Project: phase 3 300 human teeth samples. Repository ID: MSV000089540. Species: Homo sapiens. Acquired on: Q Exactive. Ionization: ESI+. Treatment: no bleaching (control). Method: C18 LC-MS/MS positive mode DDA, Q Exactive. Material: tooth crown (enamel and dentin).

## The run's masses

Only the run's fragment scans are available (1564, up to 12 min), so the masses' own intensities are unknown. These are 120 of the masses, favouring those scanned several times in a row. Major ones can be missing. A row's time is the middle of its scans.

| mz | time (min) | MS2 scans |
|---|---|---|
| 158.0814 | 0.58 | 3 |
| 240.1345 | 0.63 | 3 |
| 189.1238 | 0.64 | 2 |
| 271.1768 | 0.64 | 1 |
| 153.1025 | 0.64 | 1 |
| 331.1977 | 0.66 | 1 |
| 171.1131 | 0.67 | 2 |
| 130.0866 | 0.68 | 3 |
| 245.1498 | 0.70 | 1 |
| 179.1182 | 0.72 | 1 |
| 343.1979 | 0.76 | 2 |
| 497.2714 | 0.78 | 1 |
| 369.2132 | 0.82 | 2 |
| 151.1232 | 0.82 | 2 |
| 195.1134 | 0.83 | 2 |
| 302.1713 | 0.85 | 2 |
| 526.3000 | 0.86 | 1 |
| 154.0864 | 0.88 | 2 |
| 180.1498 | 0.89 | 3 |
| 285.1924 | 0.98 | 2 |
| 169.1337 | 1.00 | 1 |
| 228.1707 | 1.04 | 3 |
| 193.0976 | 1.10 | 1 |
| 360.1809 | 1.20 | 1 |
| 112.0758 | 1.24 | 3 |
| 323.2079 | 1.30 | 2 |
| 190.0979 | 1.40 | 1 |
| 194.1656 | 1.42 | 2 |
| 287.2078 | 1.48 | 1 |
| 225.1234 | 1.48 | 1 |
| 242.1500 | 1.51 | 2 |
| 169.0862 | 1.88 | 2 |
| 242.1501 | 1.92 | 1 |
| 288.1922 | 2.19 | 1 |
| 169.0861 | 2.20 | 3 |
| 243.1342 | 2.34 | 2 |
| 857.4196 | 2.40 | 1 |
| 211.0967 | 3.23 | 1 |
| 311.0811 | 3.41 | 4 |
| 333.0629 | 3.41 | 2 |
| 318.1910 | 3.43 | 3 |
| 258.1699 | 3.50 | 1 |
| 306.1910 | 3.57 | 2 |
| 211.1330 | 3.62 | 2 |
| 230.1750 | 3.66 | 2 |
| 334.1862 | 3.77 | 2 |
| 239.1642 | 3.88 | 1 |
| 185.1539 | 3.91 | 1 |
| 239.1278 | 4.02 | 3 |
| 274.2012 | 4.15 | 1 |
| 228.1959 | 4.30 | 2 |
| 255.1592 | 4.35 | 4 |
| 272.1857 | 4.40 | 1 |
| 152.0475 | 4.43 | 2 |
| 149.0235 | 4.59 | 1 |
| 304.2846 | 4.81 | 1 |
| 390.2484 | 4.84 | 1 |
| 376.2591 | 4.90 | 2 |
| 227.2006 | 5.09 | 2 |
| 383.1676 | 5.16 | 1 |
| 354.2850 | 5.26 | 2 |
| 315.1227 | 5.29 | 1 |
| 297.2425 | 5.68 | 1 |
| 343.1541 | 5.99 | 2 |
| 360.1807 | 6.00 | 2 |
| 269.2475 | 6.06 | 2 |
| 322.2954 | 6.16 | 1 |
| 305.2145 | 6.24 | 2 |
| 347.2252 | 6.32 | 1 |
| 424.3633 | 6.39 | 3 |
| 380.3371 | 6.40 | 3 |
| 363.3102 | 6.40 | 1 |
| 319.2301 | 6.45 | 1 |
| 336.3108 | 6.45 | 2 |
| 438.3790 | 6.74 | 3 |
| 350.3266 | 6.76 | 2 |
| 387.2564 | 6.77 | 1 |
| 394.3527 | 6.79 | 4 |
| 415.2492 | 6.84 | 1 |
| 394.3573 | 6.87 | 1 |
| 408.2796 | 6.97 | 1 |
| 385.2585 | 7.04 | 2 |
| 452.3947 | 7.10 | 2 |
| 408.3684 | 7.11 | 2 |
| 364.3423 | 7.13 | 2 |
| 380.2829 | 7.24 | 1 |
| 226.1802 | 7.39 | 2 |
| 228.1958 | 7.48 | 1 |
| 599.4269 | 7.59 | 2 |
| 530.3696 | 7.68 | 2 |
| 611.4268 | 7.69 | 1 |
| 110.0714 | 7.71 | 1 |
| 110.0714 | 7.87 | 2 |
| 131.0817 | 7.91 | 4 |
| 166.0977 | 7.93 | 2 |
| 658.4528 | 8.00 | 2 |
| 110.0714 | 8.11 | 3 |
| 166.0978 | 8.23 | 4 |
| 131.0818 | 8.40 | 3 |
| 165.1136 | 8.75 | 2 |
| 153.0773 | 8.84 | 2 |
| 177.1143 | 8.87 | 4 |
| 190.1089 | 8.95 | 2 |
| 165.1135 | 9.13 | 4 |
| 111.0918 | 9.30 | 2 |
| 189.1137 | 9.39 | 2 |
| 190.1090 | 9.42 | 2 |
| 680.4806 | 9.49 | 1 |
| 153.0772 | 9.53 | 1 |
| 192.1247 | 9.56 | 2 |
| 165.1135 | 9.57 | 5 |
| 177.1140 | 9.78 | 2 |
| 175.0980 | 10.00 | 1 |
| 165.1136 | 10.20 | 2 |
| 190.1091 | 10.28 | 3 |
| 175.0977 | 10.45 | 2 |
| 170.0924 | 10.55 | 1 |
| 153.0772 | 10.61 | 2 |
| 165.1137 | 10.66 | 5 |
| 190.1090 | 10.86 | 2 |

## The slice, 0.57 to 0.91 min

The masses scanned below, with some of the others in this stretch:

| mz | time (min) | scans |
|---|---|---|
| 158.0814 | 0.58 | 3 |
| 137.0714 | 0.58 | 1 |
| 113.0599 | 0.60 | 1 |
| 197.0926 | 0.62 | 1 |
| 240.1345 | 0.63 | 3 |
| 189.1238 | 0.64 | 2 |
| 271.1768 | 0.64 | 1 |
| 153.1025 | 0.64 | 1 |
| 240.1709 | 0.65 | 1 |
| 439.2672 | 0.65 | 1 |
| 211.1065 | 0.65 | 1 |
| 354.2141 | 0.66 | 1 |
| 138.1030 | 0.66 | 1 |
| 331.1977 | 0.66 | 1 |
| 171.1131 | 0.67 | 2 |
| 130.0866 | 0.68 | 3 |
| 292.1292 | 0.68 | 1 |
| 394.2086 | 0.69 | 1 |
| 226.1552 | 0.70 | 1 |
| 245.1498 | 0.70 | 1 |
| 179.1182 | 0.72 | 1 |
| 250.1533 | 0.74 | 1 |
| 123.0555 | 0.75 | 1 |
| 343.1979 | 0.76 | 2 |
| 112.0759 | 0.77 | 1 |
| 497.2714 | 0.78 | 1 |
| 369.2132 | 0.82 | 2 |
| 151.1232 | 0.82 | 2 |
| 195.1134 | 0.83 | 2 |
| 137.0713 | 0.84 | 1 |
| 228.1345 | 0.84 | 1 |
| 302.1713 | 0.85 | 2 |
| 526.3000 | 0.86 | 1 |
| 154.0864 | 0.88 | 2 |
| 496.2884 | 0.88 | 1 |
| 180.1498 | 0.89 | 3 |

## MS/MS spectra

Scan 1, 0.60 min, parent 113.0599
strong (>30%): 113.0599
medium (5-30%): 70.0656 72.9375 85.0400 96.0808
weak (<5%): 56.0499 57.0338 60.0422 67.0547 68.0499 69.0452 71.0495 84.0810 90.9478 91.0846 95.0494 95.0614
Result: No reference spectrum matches. No formula scored well. Losses from the precursor: H2O to 95.0494, C2H2O to 71.0495, CH2O2 to 67.0547. Low-mass fragments fit 95.0494 C6H7O+, 85.0400 C3H5N2O+, 71.0495 C4H7O+, 69.0452 C3H5N2+, 68.0499 C4H6N+, 67.0547 C5H7+, 57.0338 C3H5O+, 56.0499 C3H6N+.

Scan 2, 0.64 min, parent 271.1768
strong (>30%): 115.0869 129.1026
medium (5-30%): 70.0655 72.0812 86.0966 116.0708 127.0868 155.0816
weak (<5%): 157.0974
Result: Likely formula C12H22N4O3 ([M+H]+, ion C12H23N4O3+). Confidence 0.72.
Assigned peaks:
m/z 157.0974 C7H13N2O2+ (loss of C5H10N2O)
m/z 155.0816 C7H11N2O2+ (loss of C5H12N2O)
m/z 129.1026 C6H13N2O+ (loss of C6H10N2O2)
m/z 127.0868 C6H11N2O+ (loss of C6H12N2O2)
m/z 116.0708 C5H10NO2+ (loss of C7H13N3O)
m/z 115.0869 C5H11N2O+ (loss of C7H12N2O2)
m/z 86.0966 C5H12N+ (loss of C7H11N3O3)
m/z 72.0812 C4H10N+ (loss of C8H13N3O3)
m/z 70.0655 C4H8N+
Ranked candidates for C12H22N4O3 [M+H]+:
CC(C)C(NC(=O)CN)C(=O)N1CCCC1C(N)=O (in silico) (13%)
CC(C)C(N)C(=O)NCC(=O)N1CCCC1C(N)=O (in silico) (3%)
other (84%)

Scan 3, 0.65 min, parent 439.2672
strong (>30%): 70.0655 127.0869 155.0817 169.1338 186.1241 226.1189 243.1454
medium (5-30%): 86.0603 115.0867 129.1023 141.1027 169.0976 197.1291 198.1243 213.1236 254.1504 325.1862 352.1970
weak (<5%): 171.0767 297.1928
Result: Likely formula C20H34N6O5 ([M+H]+, ion C20H35N6O5+). Confidence 0.86.
Assigned peaks:
m/z 297.1928 C14H25N4O3+ (loss of C6H10N2O2)
m/z 254.1504 C12H20N3O3+ (loss of C8H15N3O2)
m/z 243.1454 C10H19N4O3+ (loss of C10H16N2O2)
m/z 226.1189 C10H16N3O3+
m/z 213.1236 C10H17N2O3+
m/z 198.1243 C9H16N3O2+
m/z 197.1291 C10H17N2O2+
m/z 186.1241 C8H16N3O2+
m/z 171.0767 C7H11N2O3+
m/z 169.1338 C9H17N2O+
m/z 169.0976 C8H13N2O2+
m/z 155.0817 C7H11N2O2+
m/z 141.1027 C7H13N2O+
m/z 129.1023 C6H13N2O+
m/z 127.0869 C6H11N2O+
m/z 115.0867 C5H11N2O+
m/z 86.0603 C4H8NO+
m/z 70.0655 C4H8N+

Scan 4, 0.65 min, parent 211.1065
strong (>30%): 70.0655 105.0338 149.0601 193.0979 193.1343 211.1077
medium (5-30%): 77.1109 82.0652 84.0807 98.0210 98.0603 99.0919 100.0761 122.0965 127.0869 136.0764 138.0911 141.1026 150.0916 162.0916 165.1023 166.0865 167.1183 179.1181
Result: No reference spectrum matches. No formula scored well. Losses from the precursor: CH2O2 to 165.1023. Low-mass fragments fit 167.1183 C9H15N2O+, 150.0916 C9H12NO+, 141.1026 C7H13N2O+, 136.0764 C8H10NO+, 127.0869 C6H11N2O+, 122.0965 C8H12N+, 100.0761 C5H10NO+, 99.0919 C5H11N2+, 98.0603 C5H8NO+, 84.0807 C5H10N+, 82.0652 C5H8N+, 70.0655 C4H8N+. Often a marker: 70.0655 (proline immonium); isomers are possible.

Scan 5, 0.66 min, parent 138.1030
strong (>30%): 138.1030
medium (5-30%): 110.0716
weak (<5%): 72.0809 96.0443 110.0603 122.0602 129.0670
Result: Likely formula C7H11N3 ([M+H]+, ion C7H12N3+).

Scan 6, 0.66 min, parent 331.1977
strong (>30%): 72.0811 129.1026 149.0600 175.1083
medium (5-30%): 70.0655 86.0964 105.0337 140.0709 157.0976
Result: Best ion formula, uncertain: C14H27N4O5+. Confidence 0.55.
Assigned peaks:
m/z 175.1083 C7H15N2O3+ (loss of C7H12N2O2)
m/z 157.0976 C7H13N2O2+ (loss of C7H14N2O3)
m/z 149.0600 C9H9O2+
m/z 140.0709 C7H10NO2+ (loss of C7H17N3O3)
m/z 129.1026 C6H13N2O+
m/z 105.0337 C7H5O+
m/z 86.0964 C5H12N+
m/z 72.0811 C4H10N+
m/z 70.0655 C4H8N+

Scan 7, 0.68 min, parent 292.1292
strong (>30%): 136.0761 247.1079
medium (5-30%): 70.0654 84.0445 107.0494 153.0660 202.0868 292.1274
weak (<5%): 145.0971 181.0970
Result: Best ion formula, uncertain: C14H18N3O4+. Confidence 0.76. Class: Carboxylic acids and derivatives.
Assigned peaks:
m/z 292.1274 C14H18N3O4+ precursor
m/z 247.1079 C13H15N2O3+ (loss of CH3NO)
m/z 202.0868 C12H12NO2+ (loss of C2H6N2O2)
m/z 181.0970 C9H13N2O2+ (loss of C5H5NO2)
m/z 153.0660 C7H9N2O2+ (loss of C7H9NO2)
m/z 145.0971 C6H13N2O2+ (loss of C8H5NO2)
m/z 136.0761 C8H10NO+ (loss of C6H8N2O3)
m/z 107.0494 C7H7O+ (loss of C7H11N3O3)
m/z 84.0445 C4H6NO+
m/z 70.0654 C4H8N+

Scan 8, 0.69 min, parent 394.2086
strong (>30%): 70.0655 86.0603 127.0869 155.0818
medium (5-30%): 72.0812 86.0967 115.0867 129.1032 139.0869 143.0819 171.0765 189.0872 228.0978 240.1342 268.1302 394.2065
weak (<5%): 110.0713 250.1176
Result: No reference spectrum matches. Tentative formulas, best first: C18H28N5O5+ 0.28. Low-mass fragments fit 171.0765 C7H11N2O3+, 155.0818 C7H11N2O2+, 143.0819 C6H11N2O2+, 139.0869 C7H11N2O+, 129.1032 C6H13N2O+, 127.0869 C6H11N2O+, 115.0867 C5H11N2O+, 86.0967 C5H12N+, 86.0603 C4H8NO+, 72.0812 C4H10N+, 70.0655 C4H8N+. Often a marker: 70.0655 (proline immonium); isomers are possible.

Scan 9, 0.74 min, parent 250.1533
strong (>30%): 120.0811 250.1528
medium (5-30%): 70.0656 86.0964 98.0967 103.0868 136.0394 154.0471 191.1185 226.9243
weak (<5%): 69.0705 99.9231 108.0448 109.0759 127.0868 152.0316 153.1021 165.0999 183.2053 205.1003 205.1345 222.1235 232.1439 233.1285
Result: Best ion formula, uncertain: C11H21N3NaO2+. This ion alone may not settle the call. Confidence 0.83.
Assigned peaks:
m/z 250.1528 C11H21N3NaO2+ precursor
m/z 191.1185 C11H15N2O+
m/z 165.0999 C7H14N2NaO+ (loss of C4H7NO)
m/z 153.1021 C8H13N2O+ (loss of C3H8NNaO)
m/z 136.0394 C7H6NO2+
m/z 127.0868 C6H11N2O+ (loss of C5H10NNaO)
m/z 120.0811 C8H10N+
m/z 109.0759 C6H9N2+ (loss of C5H12NNaO2)
m/z 108.0448 C6H6NO+
m/z 103.0868 C4H11N2O+ (loss of C7H10NNaO)
m/z 98.0967 C6H12N+ (loss of C5H9N2NaO2)
m/z 86.0964 C5H12N+ (loss of C6H9N2NaO2)
m/z 70.0656 C4H8N+ (loss of C7H13N2NaO2)
m/z 69.0705 C5H9+ (loss of C6H12N3NaO2)

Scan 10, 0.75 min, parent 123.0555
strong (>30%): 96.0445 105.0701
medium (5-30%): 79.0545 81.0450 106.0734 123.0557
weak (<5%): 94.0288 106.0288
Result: Likely formula C6H6N2O ([M+H]+, ion C6H7N2O+).

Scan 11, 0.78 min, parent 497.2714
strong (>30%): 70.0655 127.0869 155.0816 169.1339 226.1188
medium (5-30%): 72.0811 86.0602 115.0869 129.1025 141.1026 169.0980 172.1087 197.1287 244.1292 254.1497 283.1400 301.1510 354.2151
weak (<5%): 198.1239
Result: Likely formula C22H36N6O7 ([M+H]+, ion C22H37N6O7+). Confidence 0.77. Class: Polypeptides.
Assigned peaks:
m/z 354.2151 C16H28N5O4+ (loss of C6H9NO3)
m/z 301.1510 C12H21N4O5+ (loss of C10H16N2O2)
m/z 283.1400 C12H19N4O4+
m/z 254.1497 C12H20N3O3+
m/z 244.1292 C10H18N3O4+
m/z 226.1188 C10H16N3O3+
m/z 198.1239 C9H16N3O2+
m/z 197.1287 C10H17N2O2+
m/z 172.1087 C7H14N3O2+
m/z 169.1339 C9H17N2O+
m/z 169.0980 C8H13N2O2+
m/z 155.0816 C7H11N2O2+
m/z 141.1026 C7H13N2O+
m/z 129.1025 C6H13N2O+
m/z 127.0869 C6H11N2O+
m/z 115.0869 C5H11N2O+
m/z 86.0602 C4H8NO+
m/z 72.0811 C4H10N+
m/z 70.0655 C4H8N+

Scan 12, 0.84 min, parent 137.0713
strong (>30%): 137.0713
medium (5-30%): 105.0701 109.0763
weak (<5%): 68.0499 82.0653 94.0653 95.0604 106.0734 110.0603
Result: Ion formula C7H9N2O+; adduct and structure open.

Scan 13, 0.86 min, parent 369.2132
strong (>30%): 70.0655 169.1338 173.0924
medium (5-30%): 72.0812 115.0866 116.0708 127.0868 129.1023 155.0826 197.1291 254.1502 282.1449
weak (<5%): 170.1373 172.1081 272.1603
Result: Likely Pro-Val-Gly-Pro, CC(C)C(NC(=O)C1CCCN1)C(=O)NCC(=O)N1CCCC1C(=O)O or a close isomer (C17H28N4O5, [M+H]+). Confidence 0.73. Class: Polypeptides.
Assigned peaks:
m/z 282.1449 C13H20N3O4+ (loss of C4H9NO)
m/z 272.1603 C12H22N3O4+ (loss of C5H7NO)
m/z 254.1502 C12H20N3O3+ (loss of C5H9NO2)
m/z 197.1291 C10H17N2O2+ (loss of C7H12N2O3)
m/z 173.0924 C7H13N2O3+ (loss of C10H16N2O2)
m/z 172.1081 C7H14N3O2+ (loss of C10H15NO3)
m/z 169.1338 C9H17N2O+
m/z 155.0826 C7H11N2O2+
m/z 129.1023 C6H13N2O+
m/z 127.0868 C6H11N2O+
m/z 116.0708 C5H10NO2+
m/z 115.0866 C5H11N2O+
m/z 72.0812 C4H10N+
m/z 70.0655 C4H8N+

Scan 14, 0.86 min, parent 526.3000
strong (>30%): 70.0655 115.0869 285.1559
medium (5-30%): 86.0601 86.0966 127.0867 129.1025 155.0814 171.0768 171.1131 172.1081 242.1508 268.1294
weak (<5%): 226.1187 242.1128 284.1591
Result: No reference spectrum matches. No formula scored well. Low-mass fragments fit 172.1081 C7H14N3O2+, 171.1131 C8H15N2O2+, 171.0768 C7H11N2O3+, 129.1025 C6H13N2O+, 127.0867 C6H11N2O+, 115.0869 C5H11N2O+, 86.0966 C5H12N+, 86.0601 C4H8NO+, 70.0655 C4H8N+. Often a marker: 70.0655 (proline immonium); isomers are possible.

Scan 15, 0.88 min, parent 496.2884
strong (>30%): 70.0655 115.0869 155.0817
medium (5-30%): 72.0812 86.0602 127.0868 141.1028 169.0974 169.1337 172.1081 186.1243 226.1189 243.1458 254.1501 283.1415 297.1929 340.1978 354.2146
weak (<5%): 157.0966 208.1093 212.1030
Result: Likely formula C22H37N7O6 ([M+H]+, ion C22H38N7O6+). Confidence 0.86.
Assigned peaks:
m/z 354.2146 C16H28N5O4+ (loss of C6H10N2O2)
m/z 340.1978 C15H26N5O4+ (loss of C7H12N2O2)
m/z 297.1929 C14H25N4O3+ (loss of C8H13N3O3)
m/z 283.1415 C12H19N4O4+
m/z 254.1501 C12H20N3O3+
m/z 243.1458 C10H19N4O3+
m/z 226.1189 C10H16N3O3+
m/z 212.1030 C9H14N3O3+
m/z 208.1093 C10H14N3O2+
m/z 186.1243 C8H16N3O2+
m/z 172.1081 C7H14N3O2+
m/z 169.1337 C9H17N2O+
m/z 169.0974 C8H13N2O2+
m/z 155.0817 C7H11N2O2+
m/z 141.1028 C7H13N2O+
m/z 127.0868 C6H11N2O+
m/z 115.0869 C5H11N2O+
m/z 86.0602 C4H8NO+
m/z 72.0812 C4H10N+
m/z 70.0655 C4H8N+

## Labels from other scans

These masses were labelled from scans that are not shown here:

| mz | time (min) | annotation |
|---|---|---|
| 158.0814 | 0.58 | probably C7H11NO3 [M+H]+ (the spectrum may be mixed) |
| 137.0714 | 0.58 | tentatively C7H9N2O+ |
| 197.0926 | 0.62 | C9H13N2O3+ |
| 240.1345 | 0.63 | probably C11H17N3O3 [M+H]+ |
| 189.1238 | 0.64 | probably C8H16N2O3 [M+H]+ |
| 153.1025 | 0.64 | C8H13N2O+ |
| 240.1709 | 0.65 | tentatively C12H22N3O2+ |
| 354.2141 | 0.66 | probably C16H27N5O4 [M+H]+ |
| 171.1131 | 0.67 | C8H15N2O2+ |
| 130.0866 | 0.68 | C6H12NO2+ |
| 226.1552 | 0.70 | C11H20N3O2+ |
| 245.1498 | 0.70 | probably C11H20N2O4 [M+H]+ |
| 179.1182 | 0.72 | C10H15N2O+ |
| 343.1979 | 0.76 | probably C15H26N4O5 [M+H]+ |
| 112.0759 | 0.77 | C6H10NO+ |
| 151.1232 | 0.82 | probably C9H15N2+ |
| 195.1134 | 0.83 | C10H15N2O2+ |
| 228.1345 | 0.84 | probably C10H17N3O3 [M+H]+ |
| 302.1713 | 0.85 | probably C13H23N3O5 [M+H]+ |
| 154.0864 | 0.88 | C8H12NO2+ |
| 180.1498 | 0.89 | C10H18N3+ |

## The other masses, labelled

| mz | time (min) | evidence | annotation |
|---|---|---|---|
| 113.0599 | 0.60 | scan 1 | unknown |
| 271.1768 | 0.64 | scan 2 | probably C12H22N4O3 [M+H]+ |
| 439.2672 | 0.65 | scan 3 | probably C20H34N6O5 [M+H]+ |
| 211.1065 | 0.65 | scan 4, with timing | probably [M+Na]+ of the molecule that gives 189.1238 (C8H16N2O3) |
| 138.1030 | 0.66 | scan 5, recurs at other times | probably C7H11N3 [M+H]+ (perhaps background, or a peak's tail) |
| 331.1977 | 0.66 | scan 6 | tentatively C14H27N4O5+ |
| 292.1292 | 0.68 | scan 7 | tentatively C14H18N3O4+ |
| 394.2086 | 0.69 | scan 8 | unknown |
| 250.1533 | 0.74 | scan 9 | tentatively C11H21N3NaO2+ |
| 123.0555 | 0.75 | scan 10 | probably C6H6N2O [M+H]+ |
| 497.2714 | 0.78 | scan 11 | probably C22H36N6O7 [M+H]+ |
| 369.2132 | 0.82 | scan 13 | likely Pro-Val-Gly-Pro or an isomer, C17H28N4O5 [M+H]+ |
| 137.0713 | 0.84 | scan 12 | probably C7H9N2O+ |
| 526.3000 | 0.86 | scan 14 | unknown |
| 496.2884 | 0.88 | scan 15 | probably C22H37N7O6 [M+H]+ |

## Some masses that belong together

- At 0.64 min, 2 masses probably come from one molecule, C8H16N2O3: 189.1238 [M+H]+ and 211.1065 [M+Na]+.